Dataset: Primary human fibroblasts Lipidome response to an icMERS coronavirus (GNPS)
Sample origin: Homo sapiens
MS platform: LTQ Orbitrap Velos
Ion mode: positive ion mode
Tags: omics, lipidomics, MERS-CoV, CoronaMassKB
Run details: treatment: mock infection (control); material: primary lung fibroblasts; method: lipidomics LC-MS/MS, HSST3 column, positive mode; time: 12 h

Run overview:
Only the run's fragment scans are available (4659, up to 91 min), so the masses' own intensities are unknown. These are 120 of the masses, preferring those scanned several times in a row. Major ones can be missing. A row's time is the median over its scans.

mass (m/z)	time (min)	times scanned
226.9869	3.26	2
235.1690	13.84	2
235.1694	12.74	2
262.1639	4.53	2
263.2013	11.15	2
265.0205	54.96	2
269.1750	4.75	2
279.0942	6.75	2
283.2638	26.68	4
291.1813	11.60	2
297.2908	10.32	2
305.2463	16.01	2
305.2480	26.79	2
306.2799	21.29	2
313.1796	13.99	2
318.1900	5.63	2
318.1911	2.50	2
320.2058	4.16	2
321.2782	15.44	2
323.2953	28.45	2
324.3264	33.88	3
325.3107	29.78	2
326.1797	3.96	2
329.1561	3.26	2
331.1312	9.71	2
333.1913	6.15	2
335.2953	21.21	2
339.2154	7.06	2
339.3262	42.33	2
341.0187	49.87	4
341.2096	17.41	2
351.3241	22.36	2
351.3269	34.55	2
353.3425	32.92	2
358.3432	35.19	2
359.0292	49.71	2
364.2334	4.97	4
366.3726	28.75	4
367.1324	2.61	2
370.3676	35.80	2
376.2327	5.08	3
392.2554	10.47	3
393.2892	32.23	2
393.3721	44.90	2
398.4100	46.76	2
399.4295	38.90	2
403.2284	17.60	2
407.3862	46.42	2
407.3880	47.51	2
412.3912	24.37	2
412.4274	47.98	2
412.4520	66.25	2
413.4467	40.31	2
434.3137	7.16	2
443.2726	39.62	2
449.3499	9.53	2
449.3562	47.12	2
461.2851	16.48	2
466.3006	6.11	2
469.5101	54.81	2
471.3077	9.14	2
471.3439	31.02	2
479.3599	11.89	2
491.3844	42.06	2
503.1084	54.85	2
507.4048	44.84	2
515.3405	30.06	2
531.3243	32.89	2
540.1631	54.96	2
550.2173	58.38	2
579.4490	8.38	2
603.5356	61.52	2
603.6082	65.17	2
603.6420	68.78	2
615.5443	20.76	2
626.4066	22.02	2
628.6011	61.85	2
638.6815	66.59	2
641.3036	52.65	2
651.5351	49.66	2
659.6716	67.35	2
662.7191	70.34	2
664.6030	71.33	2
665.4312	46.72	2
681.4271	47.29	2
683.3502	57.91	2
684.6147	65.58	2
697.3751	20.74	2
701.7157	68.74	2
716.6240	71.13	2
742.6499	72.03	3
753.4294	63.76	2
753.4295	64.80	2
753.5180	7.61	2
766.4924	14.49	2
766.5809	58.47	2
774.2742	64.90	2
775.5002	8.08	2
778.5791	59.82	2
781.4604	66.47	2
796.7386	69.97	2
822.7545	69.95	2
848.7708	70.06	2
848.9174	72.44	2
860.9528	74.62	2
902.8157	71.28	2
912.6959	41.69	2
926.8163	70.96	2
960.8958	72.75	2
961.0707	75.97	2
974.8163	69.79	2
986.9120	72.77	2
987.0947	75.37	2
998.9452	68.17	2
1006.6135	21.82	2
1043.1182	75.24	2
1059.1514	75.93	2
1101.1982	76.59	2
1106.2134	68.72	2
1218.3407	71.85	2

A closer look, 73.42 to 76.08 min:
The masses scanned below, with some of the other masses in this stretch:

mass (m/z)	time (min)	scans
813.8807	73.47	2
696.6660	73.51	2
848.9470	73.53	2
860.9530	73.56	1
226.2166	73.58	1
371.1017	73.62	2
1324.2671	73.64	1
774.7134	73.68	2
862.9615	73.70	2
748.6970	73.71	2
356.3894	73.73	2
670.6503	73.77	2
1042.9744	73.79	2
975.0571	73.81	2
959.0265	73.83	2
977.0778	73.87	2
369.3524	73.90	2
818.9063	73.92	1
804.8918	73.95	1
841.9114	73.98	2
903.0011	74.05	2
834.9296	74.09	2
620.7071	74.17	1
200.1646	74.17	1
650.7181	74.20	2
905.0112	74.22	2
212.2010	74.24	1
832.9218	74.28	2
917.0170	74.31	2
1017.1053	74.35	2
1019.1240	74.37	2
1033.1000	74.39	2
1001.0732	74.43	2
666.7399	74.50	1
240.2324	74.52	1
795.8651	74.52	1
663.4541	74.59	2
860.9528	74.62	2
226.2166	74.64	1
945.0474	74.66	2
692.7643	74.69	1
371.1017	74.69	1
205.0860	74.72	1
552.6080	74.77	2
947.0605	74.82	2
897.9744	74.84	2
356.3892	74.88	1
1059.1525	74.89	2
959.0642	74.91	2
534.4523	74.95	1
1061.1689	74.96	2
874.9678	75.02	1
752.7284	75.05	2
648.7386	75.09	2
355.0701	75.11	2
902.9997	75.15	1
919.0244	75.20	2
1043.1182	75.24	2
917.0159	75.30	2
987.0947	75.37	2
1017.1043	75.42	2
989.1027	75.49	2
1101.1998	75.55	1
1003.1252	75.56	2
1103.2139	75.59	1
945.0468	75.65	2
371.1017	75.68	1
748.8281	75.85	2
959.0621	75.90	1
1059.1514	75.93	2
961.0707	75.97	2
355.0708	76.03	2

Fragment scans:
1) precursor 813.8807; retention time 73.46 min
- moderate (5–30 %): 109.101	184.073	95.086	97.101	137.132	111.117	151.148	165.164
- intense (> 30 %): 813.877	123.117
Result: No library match. No confident formula. By mass alone: 165.164 C12H21+, 151.148 C11H19+, 137.132 C10H17+, 123.117 C9H15+, 111.117 C8H15+, 109.101 C8H13+, 97.101 C7H13+, 95.086 C7H11+.

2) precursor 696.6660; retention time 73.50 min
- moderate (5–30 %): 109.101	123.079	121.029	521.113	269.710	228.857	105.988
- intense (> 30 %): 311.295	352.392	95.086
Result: Best ion formula, uncertain: C47H86NO2+.

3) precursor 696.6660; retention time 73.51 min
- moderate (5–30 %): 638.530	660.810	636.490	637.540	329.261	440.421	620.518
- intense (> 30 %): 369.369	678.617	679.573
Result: Best ion formula, uncertain: C47H86NO2+.

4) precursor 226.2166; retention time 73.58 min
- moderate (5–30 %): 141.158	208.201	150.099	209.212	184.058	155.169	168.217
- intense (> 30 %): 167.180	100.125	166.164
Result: Best ion formula, uncertain: C14H28NO+.

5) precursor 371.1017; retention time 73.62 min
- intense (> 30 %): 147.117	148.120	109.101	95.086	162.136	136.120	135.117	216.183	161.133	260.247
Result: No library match. No confident formula. By mass alone: 161.133 C12H17+, 147.117 C11H15+, 135.117 C10H15+, 109.101 C8H13+, 95.086 C7H11+.

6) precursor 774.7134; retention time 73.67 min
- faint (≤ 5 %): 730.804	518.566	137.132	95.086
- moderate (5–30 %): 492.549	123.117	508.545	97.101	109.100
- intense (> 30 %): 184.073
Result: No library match. No confident formula. By mass alone: 123.117 C9H15+, 97.101 C7H13+.

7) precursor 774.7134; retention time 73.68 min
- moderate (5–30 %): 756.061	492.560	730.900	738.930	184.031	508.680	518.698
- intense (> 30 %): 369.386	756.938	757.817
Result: Best ion formula, uncertain: C53H92NO2+. This scan alone may not settle the call.

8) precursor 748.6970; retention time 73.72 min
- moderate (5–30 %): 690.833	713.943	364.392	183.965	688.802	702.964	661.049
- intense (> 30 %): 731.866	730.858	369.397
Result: Best ion formula, uncertain: C51H90NO2+.

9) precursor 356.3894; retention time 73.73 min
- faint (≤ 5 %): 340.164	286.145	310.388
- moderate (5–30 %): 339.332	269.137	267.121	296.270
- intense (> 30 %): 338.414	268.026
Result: Best ion formula, uncertain: C23H50NO+. This scan alone may not settle the call.

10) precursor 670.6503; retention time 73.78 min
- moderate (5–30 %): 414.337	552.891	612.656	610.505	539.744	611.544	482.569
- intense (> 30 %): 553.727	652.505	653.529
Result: Best ion formula, uncertain: C45H84NO2+. This scan alone may not settle the call.

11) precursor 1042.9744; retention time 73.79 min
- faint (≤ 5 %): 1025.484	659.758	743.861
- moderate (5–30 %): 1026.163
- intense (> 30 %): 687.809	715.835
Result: Best ion formula, uncertain: C67H128NO6+. This scan alone may not settle the call.

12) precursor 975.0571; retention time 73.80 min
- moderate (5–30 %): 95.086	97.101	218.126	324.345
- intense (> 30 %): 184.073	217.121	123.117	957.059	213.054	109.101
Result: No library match. No confident formula. By mass alone: 123.117 C9H15+, 109.101 C8H13+, 97.101 C7H13+, 95.086 C7H11+.

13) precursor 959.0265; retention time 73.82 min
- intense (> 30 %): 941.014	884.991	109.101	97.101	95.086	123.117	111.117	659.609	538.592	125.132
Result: Best ion formula, uncertain: C65H132NO2+. Estimated probability 0.69.
Peak formulas, by exact mass:
- 95.086: C7H11+
- 97.101: C7H13+
- 109.101: C8H13+
- 111.117: C8H15+
- 123.117: C9H15+
- 125.132: C9H17+
- 538.592: C36H76NO+
- 884.991: C62H126N+ (C3H6O2 lost)
- 941.014: C65H130NO+ (H2O lost)

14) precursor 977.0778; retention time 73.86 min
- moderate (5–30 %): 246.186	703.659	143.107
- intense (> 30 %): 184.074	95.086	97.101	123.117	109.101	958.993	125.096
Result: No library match. No confident formula. By mass alone: 123.117 C9H15+, 109.101 C8H13+, 97.101 C7H13+, 95.086 C7H11+.

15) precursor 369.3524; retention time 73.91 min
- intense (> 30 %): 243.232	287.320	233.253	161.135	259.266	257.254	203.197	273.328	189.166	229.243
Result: Ion formula C27H45+; adduct and structure open. This scan alone may not settle the call. Some main peaks are unassigned, so the spectrum may be mixed.

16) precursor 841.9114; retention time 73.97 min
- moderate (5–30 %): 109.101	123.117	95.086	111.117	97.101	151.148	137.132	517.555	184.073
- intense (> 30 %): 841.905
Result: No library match. No confident formula. By mass alone: 151.148 C11H19+, 137.132 C10H17+, 123.117 C9H15+, 111.117 C8H15+, 109.101 C8H13+, 97.101 C7H13+, 95.086 C7H11+.

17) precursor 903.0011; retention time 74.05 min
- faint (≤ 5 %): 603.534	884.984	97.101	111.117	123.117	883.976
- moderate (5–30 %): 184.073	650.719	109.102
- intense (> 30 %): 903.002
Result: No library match. No confident formula. By mass alone: 123.117 C9H15+, 111.117 C8H15+, 109.102 C8H13+, 97.101 C7H13+.

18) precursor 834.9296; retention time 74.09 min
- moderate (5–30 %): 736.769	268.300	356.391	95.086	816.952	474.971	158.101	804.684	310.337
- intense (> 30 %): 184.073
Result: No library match. No confident formula. By mass alone: 95.086 C7H11+.

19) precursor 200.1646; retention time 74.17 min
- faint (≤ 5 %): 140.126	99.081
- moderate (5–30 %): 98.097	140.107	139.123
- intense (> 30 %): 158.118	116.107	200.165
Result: Ion C11H22NO2+, likely [M+H]+ of C11H21NO2; structure open. Estimated probability 0.74.
Peak formulas, by exact mass:
- 98.097: C6H12N+
- 116.107: C6H14NO+ (C5H8O lost)
- 140.107: C8H14NO+ (C3H8O lost)
- 158.118: C8H16NO2+ (C3H6 lost)
- 200.165: C11H22NO2+ (precursor)

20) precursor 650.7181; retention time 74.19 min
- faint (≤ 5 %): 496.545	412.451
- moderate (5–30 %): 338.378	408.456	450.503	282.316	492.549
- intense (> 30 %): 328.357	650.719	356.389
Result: Best ion formula, uncertain: C44H92NO+. Estimated probability 0.68.
Peak formulas, by exact mass:
- 282.316: C19H40N+
- 328.357: C21H46NO+
- 338.378: C23H48N+
- 356.389: C23H50NO+
- 408.456: C28H58N+
- 450.503: C31H64N+
- 492.549: C34H70N+
- 496.545: C33H70NO+
- 650.719: C44H92NO+ (precursor)

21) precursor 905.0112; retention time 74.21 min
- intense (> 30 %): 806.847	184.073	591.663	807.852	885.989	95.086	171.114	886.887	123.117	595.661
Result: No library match. No confident formula. By mass alone: 123.117 C9H15+, 95.086 C7H11+.

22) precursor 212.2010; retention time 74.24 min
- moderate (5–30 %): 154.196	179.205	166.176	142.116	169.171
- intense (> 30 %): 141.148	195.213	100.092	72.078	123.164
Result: Best ion formula, uncertain: C13H26NO+. Some main peaks are unassigned, so the spectrum may be mixed.

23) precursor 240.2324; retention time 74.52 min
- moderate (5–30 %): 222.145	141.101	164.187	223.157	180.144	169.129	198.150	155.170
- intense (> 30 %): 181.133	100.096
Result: Best ion formula, uncertain: C15H30NO+. Some main peaks are unassigned, so the spectrum may be mixed.

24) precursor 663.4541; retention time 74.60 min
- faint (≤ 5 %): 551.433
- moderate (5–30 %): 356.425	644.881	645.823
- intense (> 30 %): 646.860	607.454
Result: Ion formula C42H64O4P+; adduct and structure open. This scan alone may not settle the call.

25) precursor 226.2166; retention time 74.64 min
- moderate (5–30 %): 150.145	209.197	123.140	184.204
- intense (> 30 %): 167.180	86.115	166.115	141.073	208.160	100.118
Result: Best ion formula, uncertain: C14H28NO+. Some main peaks are unassigned, so the spectrum may be mixed.

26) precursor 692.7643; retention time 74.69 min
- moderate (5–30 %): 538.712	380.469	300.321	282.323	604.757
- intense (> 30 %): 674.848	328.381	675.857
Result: Reads as inorganic or metal-containing ion. Estimated probability 0.80.

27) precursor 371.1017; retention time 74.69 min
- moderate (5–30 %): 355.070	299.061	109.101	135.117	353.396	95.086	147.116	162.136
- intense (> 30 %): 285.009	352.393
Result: Reads as siloxane background ion. Estimated probability 0.95.

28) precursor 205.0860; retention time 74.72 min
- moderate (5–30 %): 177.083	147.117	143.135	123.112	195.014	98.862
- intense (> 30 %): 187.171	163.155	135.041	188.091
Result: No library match. No confident formula.

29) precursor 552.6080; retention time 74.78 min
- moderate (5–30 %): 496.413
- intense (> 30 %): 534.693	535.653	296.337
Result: Best ion formula, uncertain: C37H78NO+.

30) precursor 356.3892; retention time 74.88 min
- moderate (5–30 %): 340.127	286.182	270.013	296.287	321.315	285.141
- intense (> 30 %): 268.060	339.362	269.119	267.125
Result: Best ion formula, uncertain: C23H50NO+.

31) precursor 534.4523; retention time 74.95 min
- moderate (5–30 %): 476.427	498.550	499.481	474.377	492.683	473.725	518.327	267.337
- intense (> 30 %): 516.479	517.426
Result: Best ion formula, uncertain: C33H60NO4+. This scan alone may not settle the call.

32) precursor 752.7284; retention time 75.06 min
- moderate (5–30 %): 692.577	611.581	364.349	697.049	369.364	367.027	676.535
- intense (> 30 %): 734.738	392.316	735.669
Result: Best ion formula, uncertain: C51H94NO2+.

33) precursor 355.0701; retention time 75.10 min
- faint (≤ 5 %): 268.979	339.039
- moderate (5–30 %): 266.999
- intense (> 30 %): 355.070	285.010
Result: Reads as siloxane background ion. Estimated probability 0.95.

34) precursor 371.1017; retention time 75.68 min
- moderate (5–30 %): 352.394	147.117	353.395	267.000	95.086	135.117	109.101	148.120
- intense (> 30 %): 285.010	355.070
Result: Reads as siloxane background ion. Estimated probability 0.95.

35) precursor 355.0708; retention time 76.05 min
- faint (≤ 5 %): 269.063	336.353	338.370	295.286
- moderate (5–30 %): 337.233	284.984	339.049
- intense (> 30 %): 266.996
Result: Reads as siloxane background ion. This scan alone may not settle the call. Estimated probability 0.93.

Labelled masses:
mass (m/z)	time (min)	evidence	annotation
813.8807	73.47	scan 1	unknown
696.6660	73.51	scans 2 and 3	tentatively C47H86NO2+
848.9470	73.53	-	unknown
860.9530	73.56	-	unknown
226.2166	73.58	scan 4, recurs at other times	tentatively C14H28NO+ (perhaps background, or a peak's tail)
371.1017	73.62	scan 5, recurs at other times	unknown (perhaps background, or a peak's tail)
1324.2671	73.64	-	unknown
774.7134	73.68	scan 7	tentatively C53H92NO2+
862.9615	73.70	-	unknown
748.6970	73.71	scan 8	tentatively C51H90NO2+
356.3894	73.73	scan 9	tentatively C23H50NO+
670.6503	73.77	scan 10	tentatively C45H84NO2+
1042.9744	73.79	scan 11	tentatively C67H128NO6+
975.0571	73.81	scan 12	unknown
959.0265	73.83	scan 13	tentatively C65H132NO2+
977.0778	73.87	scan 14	unknown
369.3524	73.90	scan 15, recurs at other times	probably C27H45+ (the spectrum may be mixed) (perhaps background, or a peak's tail)
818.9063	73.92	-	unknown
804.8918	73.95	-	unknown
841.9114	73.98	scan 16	unknown
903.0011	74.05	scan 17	unknown
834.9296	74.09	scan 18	unknown
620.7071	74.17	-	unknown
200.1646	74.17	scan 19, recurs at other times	probably C11H21NO2 [M+H]+ (perhaps background, or a peak's tail)
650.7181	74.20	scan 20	tentatively C44H92NO+
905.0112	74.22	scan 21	unknown
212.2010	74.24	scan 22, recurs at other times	tentatively C13H26NO+ (the spectrum may be mixed) (perhaps background, or a peak's tail)
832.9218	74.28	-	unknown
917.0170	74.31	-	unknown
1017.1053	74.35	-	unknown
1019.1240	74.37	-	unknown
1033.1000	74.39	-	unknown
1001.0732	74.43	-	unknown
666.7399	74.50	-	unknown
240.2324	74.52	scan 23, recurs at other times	tentatively C15H30NO+ (the spectrum may be mixed) (perhaps background, or a peak's tail)
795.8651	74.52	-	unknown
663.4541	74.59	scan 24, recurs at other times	probably C42H64O4P+ (perhaps background, or a peak's tail)
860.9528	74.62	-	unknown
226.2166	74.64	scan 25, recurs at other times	tentatively C14H28NO+ (the spectrum may be mixed) (perhaps background, or a peak's tail)
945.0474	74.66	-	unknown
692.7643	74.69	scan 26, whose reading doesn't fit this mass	unknown
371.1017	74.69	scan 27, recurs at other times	probably a siloxane background ion (perhaps background, or a peak's tail)
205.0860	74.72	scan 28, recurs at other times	unknown (perhaps background, or a peak's tail)
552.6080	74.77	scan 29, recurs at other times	tentatively C37H78NO+ (perhaps background, or a peak's tail)
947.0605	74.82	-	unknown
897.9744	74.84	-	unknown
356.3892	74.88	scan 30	tentatively C23H50NO+
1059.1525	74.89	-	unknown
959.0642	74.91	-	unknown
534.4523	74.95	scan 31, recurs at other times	tentatively C33H60NO4+ (perhaps background, or a peak's tail)
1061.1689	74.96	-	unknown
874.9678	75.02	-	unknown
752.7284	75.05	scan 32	tentatively C51H94NO2+
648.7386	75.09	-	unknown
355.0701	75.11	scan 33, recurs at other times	probably a siloxane background ion (perhaps background, or a peak's tail)
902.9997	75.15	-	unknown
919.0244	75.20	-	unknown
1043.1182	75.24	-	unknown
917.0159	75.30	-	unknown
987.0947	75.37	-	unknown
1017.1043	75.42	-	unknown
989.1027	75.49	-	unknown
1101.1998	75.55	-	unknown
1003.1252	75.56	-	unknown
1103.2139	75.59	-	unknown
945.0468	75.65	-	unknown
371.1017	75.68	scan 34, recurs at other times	probably a siloxane background ion (perhaps background, or a peak's tail)
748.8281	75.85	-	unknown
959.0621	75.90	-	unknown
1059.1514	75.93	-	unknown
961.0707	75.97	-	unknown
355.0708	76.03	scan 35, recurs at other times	probably a siloxane background ion (perhaps background, or a peak's tail)